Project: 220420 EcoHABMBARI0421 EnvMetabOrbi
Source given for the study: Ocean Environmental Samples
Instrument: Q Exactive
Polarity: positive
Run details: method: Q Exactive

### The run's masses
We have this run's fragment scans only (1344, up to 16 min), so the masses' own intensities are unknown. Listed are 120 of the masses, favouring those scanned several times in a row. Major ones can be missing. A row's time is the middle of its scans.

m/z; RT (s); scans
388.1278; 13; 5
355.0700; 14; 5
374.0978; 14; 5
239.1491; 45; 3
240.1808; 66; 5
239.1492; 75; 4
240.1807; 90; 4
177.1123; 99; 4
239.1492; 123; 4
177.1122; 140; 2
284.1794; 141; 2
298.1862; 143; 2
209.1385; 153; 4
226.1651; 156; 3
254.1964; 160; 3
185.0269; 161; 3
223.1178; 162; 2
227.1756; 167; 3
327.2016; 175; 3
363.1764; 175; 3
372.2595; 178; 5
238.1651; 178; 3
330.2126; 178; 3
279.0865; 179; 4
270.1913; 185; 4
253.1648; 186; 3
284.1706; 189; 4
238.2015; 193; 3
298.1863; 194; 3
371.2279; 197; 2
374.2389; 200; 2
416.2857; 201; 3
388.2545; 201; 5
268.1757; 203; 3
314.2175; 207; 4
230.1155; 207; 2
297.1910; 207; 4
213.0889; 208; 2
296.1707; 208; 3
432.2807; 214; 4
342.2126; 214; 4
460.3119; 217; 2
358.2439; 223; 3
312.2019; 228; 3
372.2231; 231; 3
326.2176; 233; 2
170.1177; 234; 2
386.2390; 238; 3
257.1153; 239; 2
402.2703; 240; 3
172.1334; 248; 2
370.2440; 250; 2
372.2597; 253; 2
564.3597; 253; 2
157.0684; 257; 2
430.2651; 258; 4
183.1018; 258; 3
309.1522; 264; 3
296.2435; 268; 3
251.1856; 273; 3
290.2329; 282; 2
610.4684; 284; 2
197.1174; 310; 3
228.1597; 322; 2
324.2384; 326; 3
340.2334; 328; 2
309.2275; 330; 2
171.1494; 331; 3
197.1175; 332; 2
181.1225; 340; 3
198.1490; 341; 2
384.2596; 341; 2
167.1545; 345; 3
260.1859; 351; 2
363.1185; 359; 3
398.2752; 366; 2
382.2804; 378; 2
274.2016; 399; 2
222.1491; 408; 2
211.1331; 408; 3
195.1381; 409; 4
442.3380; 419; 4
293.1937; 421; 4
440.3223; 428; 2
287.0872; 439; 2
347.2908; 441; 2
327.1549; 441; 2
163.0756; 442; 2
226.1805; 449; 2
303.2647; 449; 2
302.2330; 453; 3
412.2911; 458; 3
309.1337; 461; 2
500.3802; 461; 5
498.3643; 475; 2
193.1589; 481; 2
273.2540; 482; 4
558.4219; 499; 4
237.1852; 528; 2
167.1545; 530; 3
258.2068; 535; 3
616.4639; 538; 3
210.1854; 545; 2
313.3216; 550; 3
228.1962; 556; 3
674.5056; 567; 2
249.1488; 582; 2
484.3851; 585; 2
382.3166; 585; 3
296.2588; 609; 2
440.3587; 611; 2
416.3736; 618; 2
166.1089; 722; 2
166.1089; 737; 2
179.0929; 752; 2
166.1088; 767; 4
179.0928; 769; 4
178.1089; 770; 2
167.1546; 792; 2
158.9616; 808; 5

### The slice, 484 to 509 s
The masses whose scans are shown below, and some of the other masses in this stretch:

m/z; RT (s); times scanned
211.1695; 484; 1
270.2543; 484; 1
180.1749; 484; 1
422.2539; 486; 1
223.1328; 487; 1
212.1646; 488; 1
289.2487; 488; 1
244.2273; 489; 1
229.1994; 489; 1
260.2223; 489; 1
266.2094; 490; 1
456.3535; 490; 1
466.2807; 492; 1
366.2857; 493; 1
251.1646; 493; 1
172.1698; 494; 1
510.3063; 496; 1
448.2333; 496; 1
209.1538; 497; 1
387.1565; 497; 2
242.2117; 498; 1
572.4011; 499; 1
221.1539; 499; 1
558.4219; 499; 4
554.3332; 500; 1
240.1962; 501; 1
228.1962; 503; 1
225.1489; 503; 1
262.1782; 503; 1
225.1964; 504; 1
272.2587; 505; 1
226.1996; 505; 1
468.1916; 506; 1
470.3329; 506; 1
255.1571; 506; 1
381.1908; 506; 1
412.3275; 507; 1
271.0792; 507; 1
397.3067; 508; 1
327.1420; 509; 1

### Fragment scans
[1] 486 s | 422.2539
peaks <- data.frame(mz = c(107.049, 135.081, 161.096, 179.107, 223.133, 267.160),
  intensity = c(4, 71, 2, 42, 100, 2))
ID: Ion formula C23H36NO6+; adduct and structure open. (p = 1.00). Class: Benzene and substituted derivatives.
Peaks: 223.133 C13H19O3+; 179.107 C11H15O2+; 135.081 C9H11O+; 107.049 C7H7O+

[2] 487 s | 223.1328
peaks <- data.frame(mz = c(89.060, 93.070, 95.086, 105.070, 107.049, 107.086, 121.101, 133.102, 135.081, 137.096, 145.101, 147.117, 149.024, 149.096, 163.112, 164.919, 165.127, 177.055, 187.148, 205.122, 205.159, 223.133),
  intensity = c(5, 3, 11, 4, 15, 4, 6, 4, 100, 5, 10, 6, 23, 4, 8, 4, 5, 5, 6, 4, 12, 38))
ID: Ion C13H19O3+, likely [M+H]+ of C13H18O3; structure open. (p = 0.95).
Peaks: 223.133 C13H19O3+ (precursor); 205.122 C13H17O2+; 165.127 C11H17O+; 163.112 C11H15O+; 149.096 C10H13O+; 147.117 C11H15+; 145.101 C11H13+; 137.096 C9H13O+; 135.081 C9H11O+; 121.101 C9H13+; 107.086 C8H11+; 107.049 C7H7O+; 105.070 C8H9+; 95.086 C7H11+

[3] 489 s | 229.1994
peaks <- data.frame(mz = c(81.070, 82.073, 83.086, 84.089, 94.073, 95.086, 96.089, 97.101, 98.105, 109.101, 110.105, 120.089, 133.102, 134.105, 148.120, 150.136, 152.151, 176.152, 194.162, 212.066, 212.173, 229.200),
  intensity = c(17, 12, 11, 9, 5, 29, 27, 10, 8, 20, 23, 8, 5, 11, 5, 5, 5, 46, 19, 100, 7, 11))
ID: Precursor loses H2O + NH3 to 194.162. Low-mass fragments fit 97.101 C7H13+, 83.086 C6H11+.

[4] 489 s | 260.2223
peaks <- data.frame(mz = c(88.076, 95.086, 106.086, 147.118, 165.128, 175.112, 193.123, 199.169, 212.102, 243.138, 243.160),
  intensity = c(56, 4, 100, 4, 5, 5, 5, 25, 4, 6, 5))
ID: Likely N,N-bis(2-hydroxyethyl)decanamide, CCCCCCCCCC(=O)N(CCO)CCO (C14H29NO3, [M+H]+). (p = 0.76).
Peaks: 199.169 C12H23O2+; 165.128 C11H17O+; 147.118 C11H15+; 106.086 C4H12NO2+; 95.086 C7H11+; 88.076 C4H10NO+
Chance of each structure for C14H29NO3 [M+H]+: N,N-bis(2-hydroxyethyl)decanamide, CCCCCCCCCC(=O)N(CCO)CCO: 0.76; not listed: 0.24

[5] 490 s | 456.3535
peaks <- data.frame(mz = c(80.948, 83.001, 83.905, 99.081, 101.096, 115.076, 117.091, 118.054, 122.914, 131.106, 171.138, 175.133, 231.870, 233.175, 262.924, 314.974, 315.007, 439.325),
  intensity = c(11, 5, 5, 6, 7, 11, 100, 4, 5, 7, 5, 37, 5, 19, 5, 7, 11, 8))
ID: Ion C22H50NO8+, likely [M+NH4]+ of C22H46O8; structure open. (p = 0.94).
Peaks: 233.175 C12H25O4+; 175.133 C9H19O3+; 171.138 C10H19O2+; 131.106 C7H15O2+; 117.091 C6H13O2+; 115.076 C6H11O2+; 101.096 C6H13O+; 99.081 C6H11O+
Chance of each structure for C22H46O8 [M+NH4]+: COC(C)COC(C)COC(C)COC(C)COC(C)COC(C)COC(C)CO: 0.09; COCC(C)OCC(C)OCC(C)OCC(C)OCC(C)OCC(C)OCC(C)O: 0.07; not listed: 0.84

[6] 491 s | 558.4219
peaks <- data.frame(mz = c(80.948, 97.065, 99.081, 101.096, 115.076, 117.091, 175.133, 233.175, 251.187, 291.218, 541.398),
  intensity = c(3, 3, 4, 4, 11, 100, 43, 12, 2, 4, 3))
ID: [M+NH4]+ of C27H56O10; best candidate, uncertain: PPG (9), CC(O)COC(C)COC(C)COC(C)COC(C)COC(C)COC(C)COC(C)COC(C)CO. (p = 0.67).
Peaks: 291.218 C15H31O5+; 233.175 C12H25O4+; 175.133 C9H19O3+; 117.091 C6H13O2+; 115.076 C6H11O2+; 101.096 C6H13O+
Chance of each structure for C27H56O10 [M+NH4]+: PPG (9), CC(O)COC(C)COC(C)COC(C)COC(C)COC(C)COC(C)COC(C)COC(C)CO: 0.67; not listed: 0.33

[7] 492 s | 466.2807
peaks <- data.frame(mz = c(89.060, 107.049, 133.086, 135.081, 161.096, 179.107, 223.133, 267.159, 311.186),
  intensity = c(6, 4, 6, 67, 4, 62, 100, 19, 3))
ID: Ion formula C25H40NO7+; adduct and structure open. (p = 1.00). Class: Benzene and substituted derivatives.
Peaks: 267.159 C15H23O4+; 223.133 C13H19O3+; 179.107 C11H15O2+; 161.096 C11H13O+; 135.081 C9H11O+

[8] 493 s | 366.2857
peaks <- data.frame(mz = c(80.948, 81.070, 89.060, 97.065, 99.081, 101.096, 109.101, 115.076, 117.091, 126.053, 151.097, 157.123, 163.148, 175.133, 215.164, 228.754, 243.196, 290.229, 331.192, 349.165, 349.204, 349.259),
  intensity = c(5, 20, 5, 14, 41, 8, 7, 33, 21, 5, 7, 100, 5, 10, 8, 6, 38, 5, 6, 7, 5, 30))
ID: Ion C18H40NO6+, likely [M+NH4]+ of C18H36O6; structure open. (p = 0.93).
Peaks: 349.259 C18H37O6+; 175.133 C9H19O3+; 163.148 C12H19+; 157.123 C9H17O2+; 151.097 C6H15O4+; 117.091 C6H13O2+; 115.076 C6H11O2+; 109.101 C8H13+; 101.096 C6H13O+; 99.081 C6H11O+; 97.065 C6H9O+; 89.060 C4H9O2+; 81.070 C6H9+

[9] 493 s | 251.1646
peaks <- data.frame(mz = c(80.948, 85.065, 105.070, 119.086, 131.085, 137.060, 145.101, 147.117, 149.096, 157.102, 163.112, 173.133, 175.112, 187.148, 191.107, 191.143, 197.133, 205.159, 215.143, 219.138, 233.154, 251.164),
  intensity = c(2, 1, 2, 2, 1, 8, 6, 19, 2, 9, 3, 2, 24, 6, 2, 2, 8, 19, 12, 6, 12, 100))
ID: Ion C15H23O3+, likely [M+H]+ of C15H22O3; structure open. (p = 0.92).
Peaks: 251.164 C15H23O3+ (precursor); 233.154 C15H21O2+; 219.138 C14H19O2+; 215.143 C15H19O+; 205.159 C14H21O+; 197.133 C15H17+; 191.143 C13H19O+; 191.107 C12H15O2+; 187.148 C14H19+; 175.112 C12H15O+; 173.133 C13H17+; 163.112 C11H15O+; 157.102 C12H13+; 149.096 C10H13O+; 147.117 C11H15+; 145.101 C11H13+; 137.060 C8H9O2+; 131.085 C10H11+; 119.086 C9H11+; 105.070 C8H9+; 85.065 C5H9O+

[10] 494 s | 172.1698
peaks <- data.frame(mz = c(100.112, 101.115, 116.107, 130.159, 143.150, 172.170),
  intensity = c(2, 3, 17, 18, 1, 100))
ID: Ion C10H22NO+, likely [M+H]+ of C10H21NO; structure open. (p = 0.90).
Peaks: 172.170 C10H22NO+ (precursor); 130.159 C8H20N+; 116.107 C6H14NO+; 100.112 C6H14N+
Chance of each structure for C10H21NO [M+H]+: N,N-Dibutylacetamide, CCCCN(CCCC)C(C)=O: 0.30; not listed: 0.70

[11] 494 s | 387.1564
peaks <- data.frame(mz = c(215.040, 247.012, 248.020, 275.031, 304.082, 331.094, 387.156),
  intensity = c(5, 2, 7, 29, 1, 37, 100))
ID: Tentative composition C21H27N2OS2+. (p = 0.54).
Peaks: 387.156 C21H27N2OS2+ (precursor); 331.094 C17H19N2OS2+; 275.031 C13H11N2OS2+; 248.020 C12H10NOS2+; 215.040 C12H9NOS+•

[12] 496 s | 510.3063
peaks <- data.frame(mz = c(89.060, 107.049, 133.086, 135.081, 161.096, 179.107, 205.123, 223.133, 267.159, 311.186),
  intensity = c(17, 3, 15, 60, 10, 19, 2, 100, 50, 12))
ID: Ion C27H44NO8+, likely [M+NH4]+ of C27H40O8; structure open. (p = 0.98).
Peaks: 311.186 C17H27O5+; 267.159 C15H23O4+; 223.133 C13H19O3+; 179.107 C11H15O2+; 161.096 C11H13O+; 135.081 C9H11O+
Chance of each structure for C27H40O8 [M+NH4]+: CC(C)(c1ccc(OCCOCCOCCO)cc1)c1ccc(OCCOCCOCCO)cc1: 0.25; CC(C)(c1ccc(OCCOCCO)cc1)c1ccc(OCCOCCOCCOCCO)cc1 (in silico): 0.08; CCC(c1ccc(OCCOCCOCCO)cc1)c1ccc(OCCOCCOCCO)cc1: 0.04; not listed: 0.63

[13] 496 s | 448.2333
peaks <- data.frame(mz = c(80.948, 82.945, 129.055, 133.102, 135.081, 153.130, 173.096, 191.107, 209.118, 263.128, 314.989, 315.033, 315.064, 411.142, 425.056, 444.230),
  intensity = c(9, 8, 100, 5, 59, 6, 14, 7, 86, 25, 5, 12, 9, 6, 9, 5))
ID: Ion C24H34NO7+, likely [M+NH4]+ of C24H30O7; structure open. (p = 0.98).
Peaks: 263.128 C15H19O4+; 209.118 C12H17O3+; 191.107 C12H15O2+; 173.096 C12H13O+; 135.081 C9H11O+; 133.102 C10H13+; 129.055 C6H9O3+
Chance of each structure for C24H30O7 [M+NH4]+: C=CC(=O)OCC(O)COc1ccc(C(C)(C)c2ccc(OCC(O)CO)cc2)cc1 (in silico): 0.20; not listed: 0.80

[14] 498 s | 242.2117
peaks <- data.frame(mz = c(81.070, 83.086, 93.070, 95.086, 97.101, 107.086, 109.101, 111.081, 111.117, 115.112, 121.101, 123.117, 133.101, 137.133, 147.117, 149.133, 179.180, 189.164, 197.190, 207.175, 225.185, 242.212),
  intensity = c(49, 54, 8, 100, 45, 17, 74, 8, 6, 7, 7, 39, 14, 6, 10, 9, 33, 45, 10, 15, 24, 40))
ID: Ion formula C14H28NO2+; adduct and structure open. (p = 1.00).
Peaks: 242.212 C14H28NO2+ (precursor); 225.185 C14H25O2+; 207.175 C14H23O+; 197.190 C13H25O+; 189.164 C14H21+; 179.180 C13H23+; 149.133 C11H17+; 147.117 C11H15+; 137.133 C10H17+; 133.101 C10H13+; 123.117 C9H15+; 121.101 C9H13+; 115.112 C7H15O+; 111.117 C8H15+; 111.081 C7H11O+; 109.101 C8H13+; 107.086 C8H11+; 97.101 C7H13+; 95.086 C7H11+; 93.070 C7H9+; 83.086 C6H11+; 81.070 C6H9+

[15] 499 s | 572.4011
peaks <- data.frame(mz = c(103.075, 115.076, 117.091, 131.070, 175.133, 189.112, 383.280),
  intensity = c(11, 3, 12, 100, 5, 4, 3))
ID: Ion C27H58NO11+, likely [M+NH4]+ of C27H54O11; structure open. (p = 0.99).
Peaks: 175.133 C9H19O3+; 131.070 C6H11O3+; 117.091 C6H13O2+; 103.075 C5H11O2+
Chance of each structure for C27H54O11 [M+NH4]+: CC(O)COC(C)COC(C)COC(C)COC(C)COC(C)COC(C)COC(C)COC(C)C(=O)O (in silico): 0.21; CC(O)COC(C)COC(C)COC(C)C(=O)OC(C)COC(C)COC(C)COC(C)COC(C)CO: 0.06; CC(O)COC(C)COC(C)COC(C)COC(C)COC(C)COC(C)COC(C)COCCC(=O)O: 0.04; not listed: 0.69

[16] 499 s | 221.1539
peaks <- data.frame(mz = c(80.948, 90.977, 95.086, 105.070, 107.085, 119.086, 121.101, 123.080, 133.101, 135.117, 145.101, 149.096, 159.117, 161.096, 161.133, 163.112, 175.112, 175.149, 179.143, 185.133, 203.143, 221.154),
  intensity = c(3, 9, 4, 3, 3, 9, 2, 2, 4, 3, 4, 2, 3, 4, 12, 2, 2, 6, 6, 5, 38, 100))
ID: Ion formula C14H21O2+; adduct and structure open. (p = 0.99).
Peaks: 221.154 C14H21O2+ (precursor); 203.143 C14H19O+; 185.133 C14H17+; 179.143 C12H19O+; 175.149 C13H19+; 175.112 C12H15O+; 163.112 C11H15O+; 161.133 C12H17+; 161.096 C11H13O+; 159.117 C12H15+; 149.096 C10H13O+; 145.101 C11H13+; 135.117 C10H15+; 133.101 C10H13+; 123.080 C8H11O+; 121.101 C9H13+; 119.086 C9H11+; 107.085 C8H11+; 105.070 C8H9+; 95.086 C7H11+

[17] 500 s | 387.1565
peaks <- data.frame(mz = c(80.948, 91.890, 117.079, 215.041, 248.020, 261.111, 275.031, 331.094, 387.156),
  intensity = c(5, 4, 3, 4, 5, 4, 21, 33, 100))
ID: Tentative composition C21H27N2OS2+. (p = 0.54).
Peaks: 387.156 C21H27N2OS2+ (precursor); 331.094 C17H19N2OS2+; 275.031 C13H11N2OS2+; 248.020 C12H10NOS2+; 215.041 C12H9NOS+•

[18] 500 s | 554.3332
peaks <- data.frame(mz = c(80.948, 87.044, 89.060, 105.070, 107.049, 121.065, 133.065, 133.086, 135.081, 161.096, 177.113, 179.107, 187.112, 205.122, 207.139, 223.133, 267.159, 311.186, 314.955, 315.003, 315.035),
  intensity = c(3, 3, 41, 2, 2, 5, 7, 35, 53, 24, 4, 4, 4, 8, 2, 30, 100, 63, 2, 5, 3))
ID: Ion C29H48NO9+, likely [M+NH4]+ of C29H44O9; structure open. (p = 0.98).
Peaks: 311.186 C17H27O5+; 267.159 C15H23O4+; 223.133 C13H19O3+; 205.122 C13H17O2+; 187.112 C13H15O+; 161.096 C11H13O+; 135.081 C9H11O+; 133.086 C6H13O3+; 133.065 C9H9O+; 121.065 C8H9O+; 89.060 C4H9O2+
Chance of each structure for C29H44O9 [M+NH4]+: CC(C)(c1ccc(OCCOCCOCCO)cc1)c1ccc(OCCOCCOCCOCCO)cc1 (in silico): 0.16; CC(C)(c1ccc(OCCOCCOCCO)cc1)c1ccc(OCCOCCOCCO)c(CCO)c1: 0.06; not listed: 0.78

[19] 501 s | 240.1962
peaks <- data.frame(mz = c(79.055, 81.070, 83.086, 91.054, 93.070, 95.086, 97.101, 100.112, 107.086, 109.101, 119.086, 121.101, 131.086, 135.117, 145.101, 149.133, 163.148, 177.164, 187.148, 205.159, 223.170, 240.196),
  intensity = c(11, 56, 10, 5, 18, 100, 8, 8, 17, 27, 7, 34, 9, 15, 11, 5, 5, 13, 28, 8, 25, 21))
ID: Ion formula C14H26NO2+; adduct and structure open. (p = 0.99).
Peaks: 240.196 C14H26NO2+ (precursor); 223.170 C14H23O2+; 205.159 C14H21O+; 187.148 C14H19+; 177.164 C13H21+; 163.148 C12H19+; 149.133 C11H17+; 145.101 C11H13+; 135.117 C10H15+; 131.086 C10H11+; 121.101 C9H13+; 119.086 C9H11+; 109.101 C8H13+; 107.086 C8H11+; 97.101 C7H13+; 95.086 C7H11+; 93.070 C7H9+; 91.054 C7H7+; 83.086 C6H11+; 81.070 C6H9+; 79.055 C6H7+

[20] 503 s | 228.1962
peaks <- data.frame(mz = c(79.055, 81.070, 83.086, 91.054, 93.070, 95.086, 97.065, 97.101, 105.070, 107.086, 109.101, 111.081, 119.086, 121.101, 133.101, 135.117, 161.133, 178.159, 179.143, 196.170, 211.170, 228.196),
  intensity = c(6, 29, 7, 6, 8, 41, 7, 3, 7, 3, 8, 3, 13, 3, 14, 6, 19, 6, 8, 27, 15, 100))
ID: Ion C13H26NO2+, likely [M+H]+ of C13H25NO2; structure open. (p = 0.89).
Peaks: 228.196 C13H26NO2+ (precursor); 211.170 C13H23O2+; 196.170 C12H22NO+; 179.143 C12H19O+; 178.159 C12H20N+; 161.133 C12H17+; 135.117 C10H15+; 133.101 C10H13+; 121.101 C9H13+; 119.086 C9H11+; 111.081 C7H11O+; 109.101 C8H13+; 107.086 C8H11+; 105.070 C8H9+; 97.101 C7H13+; 97.065 C6H9O+; 95.086 C7H11+; 93.070 C7H9+; 91.054 C7H7+; 83.086 C6H11+; 81.070 C6H9+; 79.055 C6H7+

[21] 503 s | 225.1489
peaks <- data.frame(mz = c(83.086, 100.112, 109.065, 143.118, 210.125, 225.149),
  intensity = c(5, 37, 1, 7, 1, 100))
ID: Tentative composition C13H21O3+. This ion alone may not settle the call.

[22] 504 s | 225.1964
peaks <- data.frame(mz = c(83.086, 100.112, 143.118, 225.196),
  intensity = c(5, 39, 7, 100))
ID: Best structure, with high confidence: Dicyclohexylurea, O=C(NC1CCCCC1)NC1CCCCC1 (C13H24N2O, [M+H]+). (p = 0.98). Class: Organic carbonic acids and derivatives.
Peaks: 225.196 C13H25N2O+ (precursor); 143.118 C7H15N2O+; 100.112 C6H14N+; 83.086 C6H11+
Chance of each structure for C13H24N2O [M+H]+: Dicyclohexylurea, O=C(NC1CCCCC1)NC1CCCCC1: 0.98; not listed: 0.02

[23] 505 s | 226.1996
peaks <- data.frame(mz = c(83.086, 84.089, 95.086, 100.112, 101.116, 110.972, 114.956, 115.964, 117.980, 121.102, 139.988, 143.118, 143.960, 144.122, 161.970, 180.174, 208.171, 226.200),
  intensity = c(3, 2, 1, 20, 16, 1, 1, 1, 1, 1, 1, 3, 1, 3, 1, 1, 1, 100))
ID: Best structure, with high confidence: Dicyclohexylurea, O=C(NC1CCCCC1)NC1CCCCC1 (C13H24N2O, [M+H]+). (p = 0.91) Class: Organic carbonic acids and derivatives. The selected precursor is its M+1 isotope peak.

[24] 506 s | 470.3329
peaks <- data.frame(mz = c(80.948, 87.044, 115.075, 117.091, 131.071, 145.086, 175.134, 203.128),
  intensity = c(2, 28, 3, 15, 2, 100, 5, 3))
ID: Ion C22H48NO9+, likely [M+NH4]+ of C22H44O9; structure open. (p = 0.85).
Peaks: 175.134 C9H19O3+; 145.086 C7H13O3+; 117.091 C6H13O2+; 87.044 C4H7O2+

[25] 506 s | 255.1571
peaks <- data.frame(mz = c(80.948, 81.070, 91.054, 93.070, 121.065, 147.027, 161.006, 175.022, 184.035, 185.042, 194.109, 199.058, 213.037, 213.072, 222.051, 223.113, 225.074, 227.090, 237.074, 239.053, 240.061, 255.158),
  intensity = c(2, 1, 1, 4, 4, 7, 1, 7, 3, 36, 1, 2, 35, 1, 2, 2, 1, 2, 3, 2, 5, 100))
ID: Ion formula C12H24NaO4+; adduct and structure open. This ion alone may not settle the call.

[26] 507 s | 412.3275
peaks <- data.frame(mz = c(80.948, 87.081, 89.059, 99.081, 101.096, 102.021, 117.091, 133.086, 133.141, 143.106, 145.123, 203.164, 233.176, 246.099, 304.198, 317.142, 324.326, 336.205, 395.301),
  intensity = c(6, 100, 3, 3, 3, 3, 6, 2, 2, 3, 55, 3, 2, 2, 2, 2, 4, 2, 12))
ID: Tentatively CCOCC(C)OCC(C)OCC(C)OCC(C)OCC(C)OCC(C)O or a related isomer (C20H42O7, [M+NH4]+). (p = 0.50). Class: Organooxygen compounds.
Peaks: 395.301 C20H43O7+; 145.123 C8H17O2+; 117.091 C6H13O2+; 87.081 C5H11O+
Chance of each structure for C20H42O7 [M+NH4]+: CCOCC(C)OCC(C)OCC(C)OCC(C)OCC(C)OCC(C)O: 0.37; CCOC(C)COC(C)COC(C)COC(C)COC(C)COC(C)CO: 0.06; not listed: 0.57

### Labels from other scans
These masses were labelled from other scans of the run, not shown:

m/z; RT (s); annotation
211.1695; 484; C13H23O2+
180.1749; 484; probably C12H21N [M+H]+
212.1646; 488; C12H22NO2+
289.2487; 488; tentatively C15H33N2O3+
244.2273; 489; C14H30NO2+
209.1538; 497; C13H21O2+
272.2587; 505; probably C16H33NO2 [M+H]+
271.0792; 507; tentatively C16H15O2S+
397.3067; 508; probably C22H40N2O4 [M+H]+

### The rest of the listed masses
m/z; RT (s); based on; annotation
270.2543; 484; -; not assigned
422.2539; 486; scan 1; C23H36NO6+, in a PEG-type series, so probably a contaminant
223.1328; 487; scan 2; probably C13H18O3 [M+H]+
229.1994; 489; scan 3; not assigned
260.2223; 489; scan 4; likely N,N-bis(2-hydroxyethyl)decanamide, C14H29NO3 [M+H]+, usually a lab contaminant
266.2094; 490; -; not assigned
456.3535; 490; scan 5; probably C22H46O8 [M+NH4]+, in a PEG-type series, so probably a contaminant
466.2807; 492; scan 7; C25H40NO7+, in a PEG-type series, so probably a contaminant
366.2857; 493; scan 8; probably C18H36O6 [M+NH4]+
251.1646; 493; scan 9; probably C15H22O3 [M+H]+
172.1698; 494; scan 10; probably C10H21NO [M+H]+
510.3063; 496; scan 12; probably C27H40O8 [M+NH4]+, in a PEG-type series, so probably a contaminant
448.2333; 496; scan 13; probably C24H30O7 [M+NH4]+
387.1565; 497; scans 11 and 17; tentatively C21H27N2OS2+
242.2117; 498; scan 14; C14H28NO2+
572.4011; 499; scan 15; probably C27H54O11 [M+NH4]+
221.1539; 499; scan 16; C14H21O2+
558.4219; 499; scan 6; tentatively PPG (9), C27H56O10 [M+NH4]+, usually a lab contaminant
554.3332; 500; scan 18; probably C29H44O9 [M+NH4]+, in a PEG-type series, so probably a contaminant
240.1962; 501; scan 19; C14H26NO2+
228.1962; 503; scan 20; probably C13H25NO2 [M+H]+
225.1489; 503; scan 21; tentatively C13H21O3+
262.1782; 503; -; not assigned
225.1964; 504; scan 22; Dicyclohexylurea, C13H24N2O [M+H]+, usually a lab contaminant
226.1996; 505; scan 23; perhaps an isotope peak of C13H25N2O+
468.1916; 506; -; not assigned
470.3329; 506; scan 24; probably C22H44O9 [M+NH4]+
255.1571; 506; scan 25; probably C12H24NaO4+
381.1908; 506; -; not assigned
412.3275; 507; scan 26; tentatively CCOCC(C)OCC(C)OCC(C)OCC(C)OCC(C)OCC(C)O or an isomer, C20H42O7 [M+NH4]+, usually a lab contaminant
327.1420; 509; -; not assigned